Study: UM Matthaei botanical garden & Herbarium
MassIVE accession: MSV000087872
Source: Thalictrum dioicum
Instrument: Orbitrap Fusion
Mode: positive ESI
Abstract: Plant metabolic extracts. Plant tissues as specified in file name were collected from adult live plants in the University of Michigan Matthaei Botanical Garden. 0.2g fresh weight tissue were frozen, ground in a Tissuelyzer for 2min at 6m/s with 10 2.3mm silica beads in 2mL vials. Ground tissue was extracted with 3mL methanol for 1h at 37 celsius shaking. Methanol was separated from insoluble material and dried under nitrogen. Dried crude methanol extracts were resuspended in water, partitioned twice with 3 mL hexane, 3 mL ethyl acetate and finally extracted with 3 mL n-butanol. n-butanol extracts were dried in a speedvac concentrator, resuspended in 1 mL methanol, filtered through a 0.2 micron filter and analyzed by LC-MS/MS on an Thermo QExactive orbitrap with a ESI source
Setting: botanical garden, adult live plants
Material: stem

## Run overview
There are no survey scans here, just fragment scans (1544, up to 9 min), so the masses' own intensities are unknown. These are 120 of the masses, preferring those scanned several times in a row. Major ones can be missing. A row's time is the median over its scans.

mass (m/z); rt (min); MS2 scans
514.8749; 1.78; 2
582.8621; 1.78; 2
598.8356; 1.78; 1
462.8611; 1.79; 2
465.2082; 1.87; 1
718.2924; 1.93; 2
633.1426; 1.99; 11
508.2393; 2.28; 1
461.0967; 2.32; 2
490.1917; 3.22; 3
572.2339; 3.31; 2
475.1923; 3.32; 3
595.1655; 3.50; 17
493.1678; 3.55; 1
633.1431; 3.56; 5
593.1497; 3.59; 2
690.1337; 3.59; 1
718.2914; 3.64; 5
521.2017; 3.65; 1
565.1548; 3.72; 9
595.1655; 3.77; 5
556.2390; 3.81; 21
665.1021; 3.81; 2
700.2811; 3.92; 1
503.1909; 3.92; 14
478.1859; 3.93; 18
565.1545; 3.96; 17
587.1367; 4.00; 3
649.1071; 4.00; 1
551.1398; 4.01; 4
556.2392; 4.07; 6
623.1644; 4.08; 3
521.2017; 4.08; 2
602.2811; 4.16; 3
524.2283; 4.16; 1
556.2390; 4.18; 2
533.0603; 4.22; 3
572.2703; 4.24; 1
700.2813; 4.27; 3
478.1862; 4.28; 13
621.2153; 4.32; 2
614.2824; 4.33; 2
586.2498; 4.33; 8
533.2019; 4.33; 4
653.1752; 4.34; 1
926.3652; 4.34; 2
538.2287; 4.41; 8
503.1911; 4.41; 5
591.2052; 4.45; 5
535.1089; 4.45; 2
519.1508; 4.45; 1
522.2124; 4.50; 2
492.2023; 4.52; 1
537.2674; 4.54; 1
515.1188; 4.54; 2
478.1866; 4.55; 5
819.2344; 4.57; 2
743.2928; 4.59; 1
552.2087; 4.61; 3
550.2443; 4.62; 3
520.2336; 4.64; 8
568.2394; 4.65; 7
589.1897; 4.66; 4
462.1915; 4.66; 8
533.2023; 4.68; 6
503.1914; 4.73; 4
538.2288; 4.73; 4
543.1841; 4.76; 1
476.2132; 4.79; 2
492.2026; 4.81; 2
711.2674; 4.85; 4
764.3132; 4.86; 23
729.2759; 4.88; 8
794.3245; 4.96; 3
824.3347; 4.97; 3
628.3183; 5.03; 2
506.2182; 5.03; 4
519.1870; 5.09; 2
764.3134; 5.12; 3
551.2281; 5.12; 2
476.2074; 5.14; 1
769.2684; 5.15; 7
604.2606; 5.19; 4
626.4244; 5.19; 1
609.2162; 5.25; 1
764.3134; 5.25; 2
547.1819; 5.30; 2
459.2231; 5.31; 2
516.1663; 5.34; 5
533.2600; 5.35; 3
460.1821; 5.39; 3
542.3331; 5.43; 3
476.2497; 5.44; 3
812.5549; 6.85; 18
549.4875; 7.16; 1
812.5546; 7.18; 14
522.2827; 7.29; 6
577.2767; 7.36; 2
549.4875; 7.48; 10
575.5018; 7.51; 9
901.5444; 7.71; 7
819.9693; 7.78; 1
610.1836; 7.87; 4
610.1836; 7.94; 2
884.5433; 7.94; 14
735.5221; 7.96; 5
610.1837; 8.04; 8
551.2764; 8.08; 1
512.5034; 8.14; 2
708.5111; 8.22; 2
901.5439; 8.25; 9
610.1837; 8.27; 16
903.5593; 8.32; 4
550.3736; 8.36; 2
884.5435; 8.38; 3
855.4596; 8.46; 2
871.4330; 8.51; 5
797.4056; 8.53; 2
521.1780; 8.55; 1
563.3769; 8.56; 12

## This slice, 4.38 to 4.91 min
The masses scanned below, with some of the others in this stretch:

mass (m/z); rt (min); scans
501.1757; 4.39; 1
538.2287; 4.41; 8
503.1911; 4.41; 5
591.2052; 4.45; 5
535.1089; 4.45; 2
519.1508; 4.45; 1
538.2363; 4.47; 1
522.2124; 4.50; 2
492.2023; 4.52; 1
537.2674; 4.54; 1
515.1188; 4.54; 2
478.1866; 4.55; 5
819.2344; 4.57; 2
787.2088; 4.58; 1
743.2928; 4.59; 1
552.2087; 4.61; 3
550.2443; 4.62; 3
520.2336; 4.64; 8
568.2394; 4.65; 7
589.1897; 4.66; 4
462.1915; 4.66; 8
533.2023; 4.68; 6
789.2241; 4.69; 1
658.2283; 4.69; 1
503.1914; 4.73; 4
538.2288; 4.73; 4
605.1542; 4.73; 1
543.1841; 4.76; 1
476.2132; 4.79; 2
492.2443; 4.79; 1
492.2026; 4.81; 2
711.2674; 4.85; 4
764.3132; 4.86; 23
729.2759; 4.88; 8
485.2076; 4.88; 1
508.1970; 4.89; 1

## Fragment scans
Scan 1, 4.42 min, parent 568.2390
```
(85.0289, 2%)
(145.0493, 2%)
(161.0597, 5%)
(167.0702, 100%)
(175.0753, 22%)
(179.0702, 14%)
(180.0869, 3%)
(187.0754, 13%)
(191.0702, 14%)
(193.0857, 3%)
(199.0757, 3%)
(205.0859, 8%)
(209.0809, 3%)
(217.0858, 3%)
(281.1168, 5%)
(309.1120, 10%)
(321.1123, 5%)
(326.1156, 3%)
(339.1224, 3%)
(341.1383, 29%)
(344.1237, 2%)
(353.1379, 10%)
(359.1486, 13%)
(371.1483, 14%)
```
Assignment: [M+NH4]+ of C27H34O12; a weak lead is Scorzonoside, COc1cc(C2Oc3c(OC)cc(C=CCO)cc3C2CO)cc(OC)c1OC1OC(CO)C(O)C(O)C1O or something close to it.
Fragment ions: 161.0597 C10H9O2+; 167.0702 C9H11O3+; 175.0753 C11H11O2+; 179.0702 C10H11O3+; 187.0754 C12H11O2+; 191.0702 C11H11O3+; 205.0859 C12H13O3+; 281.1168 C18H17O3+; 309.1120 C19H17O4+; 341.1383 C20H21O5+; 359.1486 C20H23O6+; 371.1483 C21H23O6+
Ranked candidates for C27H34O12 [M+NH4]+: 0.13 Scorzonoside, COc1cc(C2Oc3c(OC)cc(C=CCO)cc3C2CO)cc(OC)c1OC1OC(CO)C(O)C(O)C1O; 0.04 COc1cc(C2Oc3c(OC)cc(C=CCO)cc3C2COC2OC(CO)C(O)C(O)C2O)cc(OC)c1O; 0.83 none of these

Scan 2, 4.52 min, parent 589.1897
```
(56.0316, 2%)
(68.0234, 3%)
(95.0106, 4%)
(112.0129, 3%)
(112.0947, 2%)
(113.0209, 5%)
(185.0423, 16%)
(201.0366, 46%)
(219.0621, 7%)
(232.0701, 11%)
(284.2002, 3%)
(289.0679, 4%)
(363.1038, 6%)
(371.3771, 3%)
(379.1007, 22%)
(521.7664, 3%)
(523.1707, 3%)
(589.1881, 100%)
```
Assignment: C27H34NaO13+; most likely C27H34O13 as [M+Na]+. No structure assigned.
Fragment ions: 95.0106 C3H4NaO2+; 113.0209 C3H6NaO3+; 185.0423 C6H10NaO5+; 201.0366 C6H10NaO6+; 219.0621 C10H12NaO4+; 232.0701 C11H13NaO4+•; 289.0679 C13H14NaO6+; 379.1007 C16H20NaO9+; 589.1881 precursor

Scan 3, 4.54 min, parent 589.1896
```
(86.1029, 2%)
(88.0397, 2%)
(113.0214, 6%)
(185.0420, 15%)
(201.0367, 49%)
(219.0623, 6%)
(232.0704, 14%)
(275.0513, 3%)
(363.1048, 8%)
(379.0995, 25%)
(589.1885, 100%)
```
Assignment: C27H34NaO13+; most likely C27H34O13 as [M+Na]+. No structure assigned.
Fragment ions: 113.0214 C3H6NaO3+; 185.0420 C6H10NaO5+; 201.0367 C6H10NaO6+; 219.0623 C10H12NaO4+; 232.0704 C11H13NaO4+•; 363.1048 C16H20NaO8+; 379.0995 C16H20NaO9+; 589.1885 precursor

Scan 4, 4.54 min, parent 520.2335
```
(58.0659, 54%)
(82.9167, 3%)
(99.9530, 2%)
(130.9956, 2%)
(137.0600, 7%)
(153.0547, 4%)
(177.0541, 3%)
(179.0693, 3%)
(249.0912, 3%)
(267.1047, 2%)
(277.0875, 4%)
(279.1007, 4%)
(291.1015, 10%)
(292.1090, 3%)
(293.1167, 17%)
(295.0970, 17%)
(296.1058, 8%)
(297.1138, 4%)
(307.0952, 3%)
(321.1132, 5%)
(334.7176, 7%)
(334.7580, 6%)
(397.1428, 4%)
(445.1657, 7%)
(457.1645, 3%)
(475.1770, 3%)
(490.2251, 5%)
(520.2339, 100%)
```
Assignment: Fragments with one fitting formula: 153.0547 C8H9O3+, 137.0600 C8H9O2+.

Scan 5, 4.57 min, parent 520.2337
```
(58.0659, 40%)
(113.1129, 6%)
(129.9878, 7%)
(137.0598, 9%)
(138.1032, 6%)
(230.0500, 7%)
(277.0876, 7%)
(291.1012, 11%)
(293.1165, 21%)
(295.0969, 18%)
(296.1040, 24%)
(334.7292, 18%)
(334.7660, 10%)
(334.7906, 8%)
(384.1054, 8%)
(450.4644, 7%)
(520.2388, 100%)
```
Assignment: Fragments with one fitting formula: 138.1032 C7H12N3+, 137.0598 C8H9O2+.

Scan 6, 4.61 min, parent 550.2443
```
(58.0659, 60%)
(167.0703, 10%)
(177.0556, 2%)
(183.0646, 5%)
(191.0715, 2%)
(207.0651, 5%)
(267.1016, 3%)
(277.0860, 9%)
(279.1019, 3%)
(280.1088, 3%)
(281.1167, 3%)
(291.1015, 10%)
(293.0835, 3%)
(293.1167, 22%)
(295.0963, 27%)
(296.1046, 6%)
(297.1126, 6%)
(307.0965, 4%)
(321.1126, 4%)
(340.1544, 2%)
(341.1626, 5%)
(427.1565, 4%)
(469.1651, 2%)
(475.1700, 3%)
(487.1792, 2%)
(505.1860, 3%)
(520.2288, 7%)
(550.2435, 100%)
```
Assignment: Composition C31H36NO8+; not identified further.
Fragment ions: 58.0659 C3H8N+; 167.0703 C9H11O3+; 183.0646 C9H11O4+; 207.0651 C11H11O4+; 267.1016 C17H15O3+; 277.0860 C18H13O3+; 279.1019 C18H15O3+; 281.1167 C18H17O3+; 291.1015 C19H15O3+; 293.1167 C19H17O3+; 295.0963 C18H15O4+; 296.1046 C18H16O4+•; 297.1126 C18H17O4+; 307.0965 C19H15O4+; 321.1126 C20H17O4+; 505.1860 C29H29O8+ (C2H7N lost); 550.2435 precursor

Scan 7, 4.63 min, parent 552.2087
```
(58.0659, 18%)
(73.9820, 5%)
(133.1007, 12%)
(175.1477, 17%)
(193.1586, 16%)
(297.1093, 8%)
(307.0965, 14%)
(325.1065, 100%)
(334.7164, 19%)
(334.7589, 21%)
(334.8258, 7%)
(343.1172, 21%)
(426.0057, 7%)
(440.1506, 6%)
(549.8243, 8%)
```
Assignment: C26H34NO12+; most likely C26H30O12 as [M+NH4]+. No structure assigned. A better scan would help confirm this.
Fragment ions: 133.1007 C10H13+; 175.1477 C13H19+; 193.1586 C13H21O+; 325.1065 C19H17O5+; 343.1172 C19H19O6+

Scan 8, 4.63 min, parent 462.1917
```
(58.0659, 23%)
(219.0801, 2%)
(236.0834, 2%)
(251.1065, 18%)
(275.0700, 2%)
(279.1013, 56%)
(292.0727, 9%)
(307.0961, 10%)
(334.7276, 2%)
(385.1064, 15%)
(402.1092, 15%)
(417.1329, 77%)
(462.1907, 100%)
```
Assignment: Best ion formula, uncertain: C27H28NO6+. May be an in-source fragment.
Fragment ions: 58.0659 C3H8N+; 251.1065 C17H15O2+; 279.1013 C18H15O3+; 292.0727 C18H12O4+•; 307.0961 C19H15O4+; 385.1064 C24H17O5+; 402.1092 C24H18O6+•; 417.1329 C25H21O6+ (C2H7N lost); 462.1907 precursor

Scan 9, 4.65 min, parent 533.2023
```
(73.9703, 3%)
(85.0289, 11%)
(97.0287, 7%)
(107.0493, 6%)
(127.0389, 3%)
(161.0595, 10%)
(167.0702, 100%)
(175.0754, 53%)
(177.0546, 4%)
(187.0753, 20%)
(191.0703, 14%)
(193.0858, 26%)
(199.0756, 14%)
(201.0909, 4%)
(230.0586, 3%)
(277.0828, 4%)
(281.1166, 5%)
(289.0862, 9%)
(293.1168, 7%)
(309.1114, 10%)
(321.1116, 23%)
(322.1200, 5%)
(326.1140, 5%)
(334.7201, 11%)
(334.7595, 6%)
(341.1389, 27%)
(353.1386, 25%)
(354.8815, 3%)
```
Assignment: This mass peaks at the same time as that of scan 1, and together they fit one molecule, C27H34O12, as [M+NH4]+ there and [M+H-H2O]+ here. Without that clue: [M+H-H2O]+ of C27H34O12; a weak lead is COc1cc(C2Oc3c(OC)cc(C=CCO)cc3C2COC2OC(CO)C(O)C(O)C2O)cc(OC)c1O or something close to it. Likely class: 2-arylbenzofuran flavonoids.
Fragment ions: 85.0289 C4H5O2+; 97.0287 C5H5O2+; 107.0493 C7H7O+; 161.0595 C10H9O2+; 167.0702 C9H11O3+; 175.0754 C11H11O2+; 187.0753 C12H11O2+; 191.0703 C11H11O3+; 193.0858 C11H13O3+; 199.0756 C13H11O2+; 201.0909 C13H13O2+; 281.1166 C18H17O3+; 289.0862 C19H13O3+; 293.1168 C19H17O3+; 309.1114 C19H17O4+; 321.1116 C20H17O4+; 341.1389 C20H21O5+; 353.1386 C21H21O5+

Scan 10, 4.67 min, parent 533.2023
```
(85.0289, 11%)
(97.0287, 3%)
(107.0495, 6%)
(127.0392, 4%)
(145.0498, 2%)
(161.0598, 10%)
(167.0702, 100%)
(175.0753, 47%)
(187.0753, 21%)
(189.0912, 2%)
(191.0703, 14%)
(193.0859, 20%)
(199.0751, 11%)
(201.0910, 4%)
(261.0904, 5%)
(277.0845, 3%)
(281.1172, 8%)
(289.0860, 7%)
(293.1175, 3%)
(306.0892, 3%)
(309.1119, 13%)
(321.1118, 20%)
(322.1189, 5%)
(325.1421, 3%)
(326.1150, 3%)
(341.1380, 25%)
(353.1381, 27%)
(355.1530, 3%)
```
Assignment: This mass peaks at the same time as that of scan 1, and the two masses fit one molecule, C27H34O12, as [M+NH4]+ there and [M+H-H2O]+ here. Going by this scan only: [M+H-H2O]+ of C27H34O12; a weak lead is COc1cc(C2Oc3c(OC)cc(C=CCO)cc3C2COC2OC(CO)C(O)C(O)C2O)cc(OC)c1O or something close to it.
Fragment ions: 85.0289 C4H5O2+; 107.0495 C7H7O+; 127.0392 C6H7O3+; 161.0598 C10H9O2+; 167.0702 C9H11O3+; 175.0753 C11H11O2+; 187.0753 C12H11O2+; 191.0703 C11H11O3+; 193.0859 C11H13O3+; 199.0751 C13H11O2+; 201.0910 C13H13O2+; 261.0904 C18H13O2+; 281.1172 C18H17O3+; 289.0860 C19H13O3+; 309.1119 C19H17O4+; 321.1118 C20H17O4+; 341.1380 C20H21O5+; 353.1381 C21H21O5+

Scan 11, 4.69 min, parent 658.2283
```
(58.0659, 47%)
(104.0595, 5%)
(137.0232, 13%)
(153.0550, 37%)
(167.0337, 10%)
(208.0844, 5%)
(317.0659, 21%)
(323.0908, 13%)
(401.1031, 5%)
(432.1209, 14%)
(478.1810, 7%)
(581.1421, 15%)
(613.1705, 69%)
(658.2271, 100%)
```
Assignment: Losses from the precursor: C2H7N to 613.1705. Fragments with one fitting formula: 153.0550 C8H9O3+.

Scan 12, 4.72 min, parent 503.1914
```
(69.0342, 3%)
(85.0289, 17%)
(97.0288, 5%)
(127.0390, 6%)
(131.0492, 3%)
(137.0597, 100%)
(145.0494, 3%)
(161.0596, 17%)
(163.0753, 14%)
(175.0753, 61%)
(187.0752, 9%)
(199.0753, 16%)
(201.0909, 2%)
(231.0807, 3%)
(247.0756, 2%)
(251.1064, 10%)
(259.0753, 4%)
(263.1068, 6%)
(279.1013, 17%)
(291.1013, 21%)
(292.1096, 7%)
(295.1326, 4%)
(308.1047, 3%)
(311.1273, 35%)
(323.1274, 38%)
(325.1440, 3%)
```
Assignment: Composition C26H31O10+; not identified further.
Fragment ions: 85.0289 C4H5O2+; 97.0288 C5H5O2+; 127.0390 C6H7O3+; 137.0597 C8H9O2+; 161.0596 C10H9O2+; 163.0753 C10H11O2+; 175.0753 C11H11O2+; 187.0752 C12H11O2+; 199.0753 C13H11O2+; 251.1064 C17H15O2+; 259.0753 C18H11O2+; 263.1068 C18H15O2+; 279.1013 C18H15O3+; 291.1013 C19H15O3+; 311.1273 C19H19O4+; 323.1274 C20H19O4+

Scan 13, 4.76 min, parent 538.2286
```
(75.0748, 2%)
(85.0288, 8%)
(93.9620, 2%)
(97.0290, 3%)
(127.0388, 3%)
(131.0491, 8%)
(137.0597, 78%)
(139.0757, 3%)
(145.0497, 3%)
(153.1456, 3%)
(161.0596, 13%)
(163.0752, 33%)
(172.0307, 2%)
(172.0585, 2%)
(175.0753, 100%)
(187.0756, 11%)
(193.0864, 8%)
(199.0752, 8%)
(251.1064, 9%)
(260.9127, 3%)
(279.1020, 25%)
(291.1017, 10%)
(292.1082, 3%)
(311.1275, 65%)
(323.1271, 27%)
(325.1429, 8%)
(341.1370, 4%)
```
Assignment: [M+NH4]+ of C26H32O11; a weak lead is COc1cc(C2Oc3c(OC)cc(C=CCO)cc3C2COC2OC(CO)C(O)C(O)C2O)ccc1O or something close to it. Likely class: 2-arylbenzofuran flavonoids.
Fragment ions: 85.0288 C4H5O2+; 131.0491 C9H7O+; 137.0597 C8H9O2+; 161.0596 C10H9O2+; 163.0752 C10H11O2+; 175.0753 C11H11O2+; 187.0756 C12H11O2+; 193.0864 C11H13O3+; 199.0752 C13H11O2+; 251.1064 C17H15O2+; 279.1020 C18H15O3+; 291.1017 C19H15O3+; 311.1275 C19H19O4+; 325.1429 C20H21O4+

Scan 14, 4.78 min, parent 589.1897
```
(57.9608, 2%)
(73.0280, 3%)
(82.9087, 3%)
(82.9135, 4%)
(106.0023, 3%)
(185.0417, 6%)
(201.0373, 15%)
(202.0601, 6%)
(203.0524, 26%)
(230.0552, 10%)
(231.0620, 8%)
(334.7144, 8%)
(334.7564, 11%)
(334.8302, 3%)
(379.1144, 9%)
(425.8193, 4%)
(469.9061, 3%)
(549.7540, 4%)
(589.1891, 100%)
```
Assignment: C27H34NaO13+; most likely C27H34O13 as [M+Na]+. No structure assigned.
Fragment ions: 73.0280 C3H5O2+; 185.0417 C6H10NaO5+; 201.0373 C6H10NaO6+; 202.0601 C10H11NaO3+•; 203.0524 C6H12NaO6+; 230.0552 C11H11NaO4+•; 231.0620 C11H12NaO4+; 379.1144 C20H20NaO6+; 589.1891 precursor

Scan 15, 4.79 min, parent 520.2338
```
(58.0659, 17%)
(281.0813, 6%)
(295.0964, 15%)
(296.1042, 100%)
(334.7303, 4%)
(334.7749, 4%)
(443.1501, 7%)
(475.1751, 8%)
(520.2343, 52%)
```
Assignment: Formula candidates: C30H34NO7+ 0.24.

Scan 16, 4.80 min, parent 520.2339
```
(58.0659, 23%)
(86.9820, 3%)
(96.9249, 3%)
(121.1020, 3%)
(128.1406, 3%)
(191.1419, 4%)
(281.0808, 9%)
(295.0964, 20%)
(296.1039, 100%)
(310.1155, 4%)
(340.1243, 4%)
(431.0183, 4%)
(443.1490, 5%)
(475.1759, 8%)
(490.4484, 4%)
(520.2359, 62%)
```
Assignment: Formula candidates: C30H34NO7+ 0.22.

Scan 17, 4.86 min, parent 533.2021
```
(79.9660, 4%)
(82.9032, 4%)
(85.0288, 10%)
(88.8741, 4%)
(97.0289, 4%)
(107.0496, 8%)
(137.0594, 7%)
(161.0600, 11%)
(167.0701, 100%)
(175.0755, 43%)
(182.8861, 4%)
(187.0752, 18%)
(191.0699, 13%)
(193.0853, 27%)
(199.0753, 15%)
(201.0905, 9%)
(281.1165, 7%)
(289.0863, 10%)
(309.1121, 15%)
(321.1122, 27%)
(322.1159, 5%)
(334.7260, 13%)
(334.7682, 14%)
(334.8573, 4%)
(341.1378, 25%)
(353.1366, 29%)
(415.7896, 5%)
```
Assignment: This mass peaks at the same time as that of scan 1, and together they fit one molecule, C27H34O12, as [M+NH4]+ there and [M+H-H2O]+ here. From this scan alone: [M+H-H2O]+ of C27H34O12; a weak lead is COc1cc(C2Oc3c(OC)cc(C=CCO)cc3C2COC2OC(CO)C(O)C(O)C2O)cc(OC)c1O or something close to it. Likely class: 2-arylbenzofuran flavonoids.
Fragment ions: 85.0288 C4H5O2+; 107.0496 C7H7O+; 137.0594 C8H9O2+; 161.0600 C10H9O2+; 167.0701 C9H11O3+; 175.0755 C11H11O2+; 187.0752 C12H11O2+; 191.0699 C11H11O3+; 193.0853 C11H13O3+; 199.0753 C13H11O2+; 201.0905 C13H13O2+; 289.0863 C19H13O3+; 309.1121 C19H17O4+; 321.1122 C20H17O4+; 341.1378 C20H21O5+

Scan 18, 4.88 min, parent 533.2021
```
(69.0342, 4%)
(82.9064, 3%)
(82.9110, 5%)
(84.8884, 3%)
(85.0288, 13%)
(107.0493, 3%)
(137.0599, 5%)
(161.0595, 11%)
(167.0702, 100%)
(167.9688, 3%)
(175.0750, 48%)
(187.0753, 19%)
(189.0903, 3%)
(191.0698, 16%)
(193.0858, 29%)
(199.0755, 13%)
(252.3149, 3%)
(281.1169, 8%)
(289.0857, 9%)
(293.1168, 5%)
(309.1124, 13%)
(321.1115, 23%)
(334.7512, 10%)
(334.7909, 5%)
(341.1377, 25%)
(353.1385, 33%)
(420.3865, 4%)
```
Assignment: This mass peaks at the same time as that of scan 1, and together they fit one molecule, C27H34O12, as [M+NH4]+ there and [M+H-H2O]+ here. Without that clue: [M+H-H2O]+ of C27H34O12; a weak lead is COc1cc(C2Oc3c(OC)cc(C=CCO)cc3C2COC2OC(CO)C(O)C(O)C2O)cc(OC)c1O or something close to it. Likely class: 2-arylbenzofuran flavonoids.
Fragment ions: 69.0342 C4H5O+; 85.0288 C4H5O2+; 137.0599 C8H9O2+; 161.0595 C10H9O2+; 167.0702 C9H11O3+; 175.0750 C11H11O2+; 187.0753 C12H11O2+; 191.0698 C11H11O3+; 193.0858 C11H13O3+; 199.0755 C13H11O2+; 281.1169 C18H17O3+; 289.0857 C19H13O3+; 293.1168 C19H17O3+; 309.1124 C19H17O4+; 321.1115 C20H17O4+; 341.1377 C20H21O5+; 353.1385 C21H21O5+

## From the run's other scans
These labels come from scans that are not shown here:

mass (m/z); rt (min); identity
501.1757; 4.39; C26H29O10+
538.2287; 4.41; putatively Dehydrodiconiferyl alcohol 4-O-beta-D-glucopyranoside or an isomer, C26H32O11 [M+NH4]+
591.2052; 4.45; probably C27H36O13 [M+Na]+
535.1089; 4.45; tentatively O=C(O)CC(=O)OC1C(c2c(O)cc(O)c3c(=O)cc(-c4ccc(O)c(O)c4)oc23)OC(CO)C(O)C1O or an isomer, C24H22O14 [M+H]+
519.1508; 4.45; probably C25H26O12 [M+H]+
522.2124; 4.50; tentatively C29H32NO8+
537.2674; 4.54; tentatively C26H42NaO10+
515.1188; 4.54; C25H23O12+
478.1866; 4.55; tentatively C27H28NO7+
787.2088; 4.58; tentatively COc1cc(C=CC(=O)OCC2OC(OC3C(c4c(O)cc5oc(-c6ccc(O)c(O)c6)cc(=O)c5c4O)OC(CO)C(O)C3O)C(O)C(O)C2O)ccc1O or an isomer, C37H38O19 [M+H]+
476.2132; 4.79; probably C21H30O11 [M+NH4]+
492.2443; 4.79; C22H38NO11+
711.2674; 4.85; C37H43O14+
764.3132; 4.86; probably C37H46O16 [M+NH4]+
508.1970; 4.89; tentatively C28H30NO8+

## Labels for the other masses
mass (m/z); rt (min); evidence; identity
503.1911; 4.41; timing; probably [M+H-H2O]+ of the molecule that gives 538.2287 (C26H32O11)
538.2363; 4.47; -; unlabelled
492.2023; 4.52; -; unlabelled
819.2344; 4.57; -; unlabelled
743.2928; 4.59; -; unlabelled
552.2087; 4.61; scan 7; probably C26H30O12 [M+NH4]+
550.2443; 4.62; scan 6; C31H36NO8+
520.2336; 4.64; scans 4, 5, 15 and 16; unlabelled
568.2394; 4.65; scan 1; tentatively Scorzonoside or an isomer, C27H34O12 [M+NH4]+
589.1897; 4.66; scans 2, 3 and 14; probably C27H34O13 [M+Na]+
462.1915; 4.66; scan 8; tentatively C27H28NO6+
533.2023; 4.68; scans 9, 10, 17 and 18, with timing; tentatively COc1cc(C2Oc3c(OC)cc(C=CCO)cc3C2COC2OC(CO)C(O)C(O)C2O)cc(OC)c1O or an isomer, C27H34O12 [M+H-H2O]+, though it may just be [M+H-H2O]+ of the molecule that gives 568.2394 (tentatively Scorzonoside or an isomer)
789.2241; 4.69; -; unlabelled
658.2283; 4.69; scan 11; unlabelled
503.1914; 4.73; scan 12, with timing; probably [M+H-H2O]+ of the molecule that gives 538.2288 (C26H32O11)
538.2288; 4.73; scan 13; tentatively COc1cc(C2Oc3c(OC)cc(C=CCO)cc3C2COC2OC(CO)C(O)C(O)C2O)ccc1O or an isomer, C26H32O11 [M+NH4]+
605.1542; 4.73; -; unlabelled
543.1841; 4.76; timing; probably [M+Na]+ of the molecule that gives 538.2288 (C26H32O11)
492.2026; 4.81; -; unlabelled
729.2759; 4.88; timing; probably [M+H-H2O]+ of the molecule that gives 764.3132 (C37H46O16)
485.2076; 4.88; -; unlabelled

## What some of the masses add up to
- At 4.41 min, 2 masses probably come from one molecule, putatively Dehydrodiconiferyl alcohol 4-O-beta-D-glucopyranoside or an isomer (C26H32O11): 538.2287 [M+NH4]+ and 503.1911 [M+H-H2O]+.
- At 4.73 min, 3 masses probably come from one molecule, tentatively COc1cc(C2Oc3c(OC)cc(C=CCO)cc3C2COC2OC(CO)C(O)C(O)C2O)ccc1O or an isomer (C26H32O11): 538.2288 [M+NH4]+, 543.1841 [M+Na]+ and 503.1914 [M+H-H2O]+.
- At 4.86 min, 2 masses probably come from one molecule, C37H46O16: 764.3132 [M+NH4]+ and 729.2759 [M+H-H2O]+.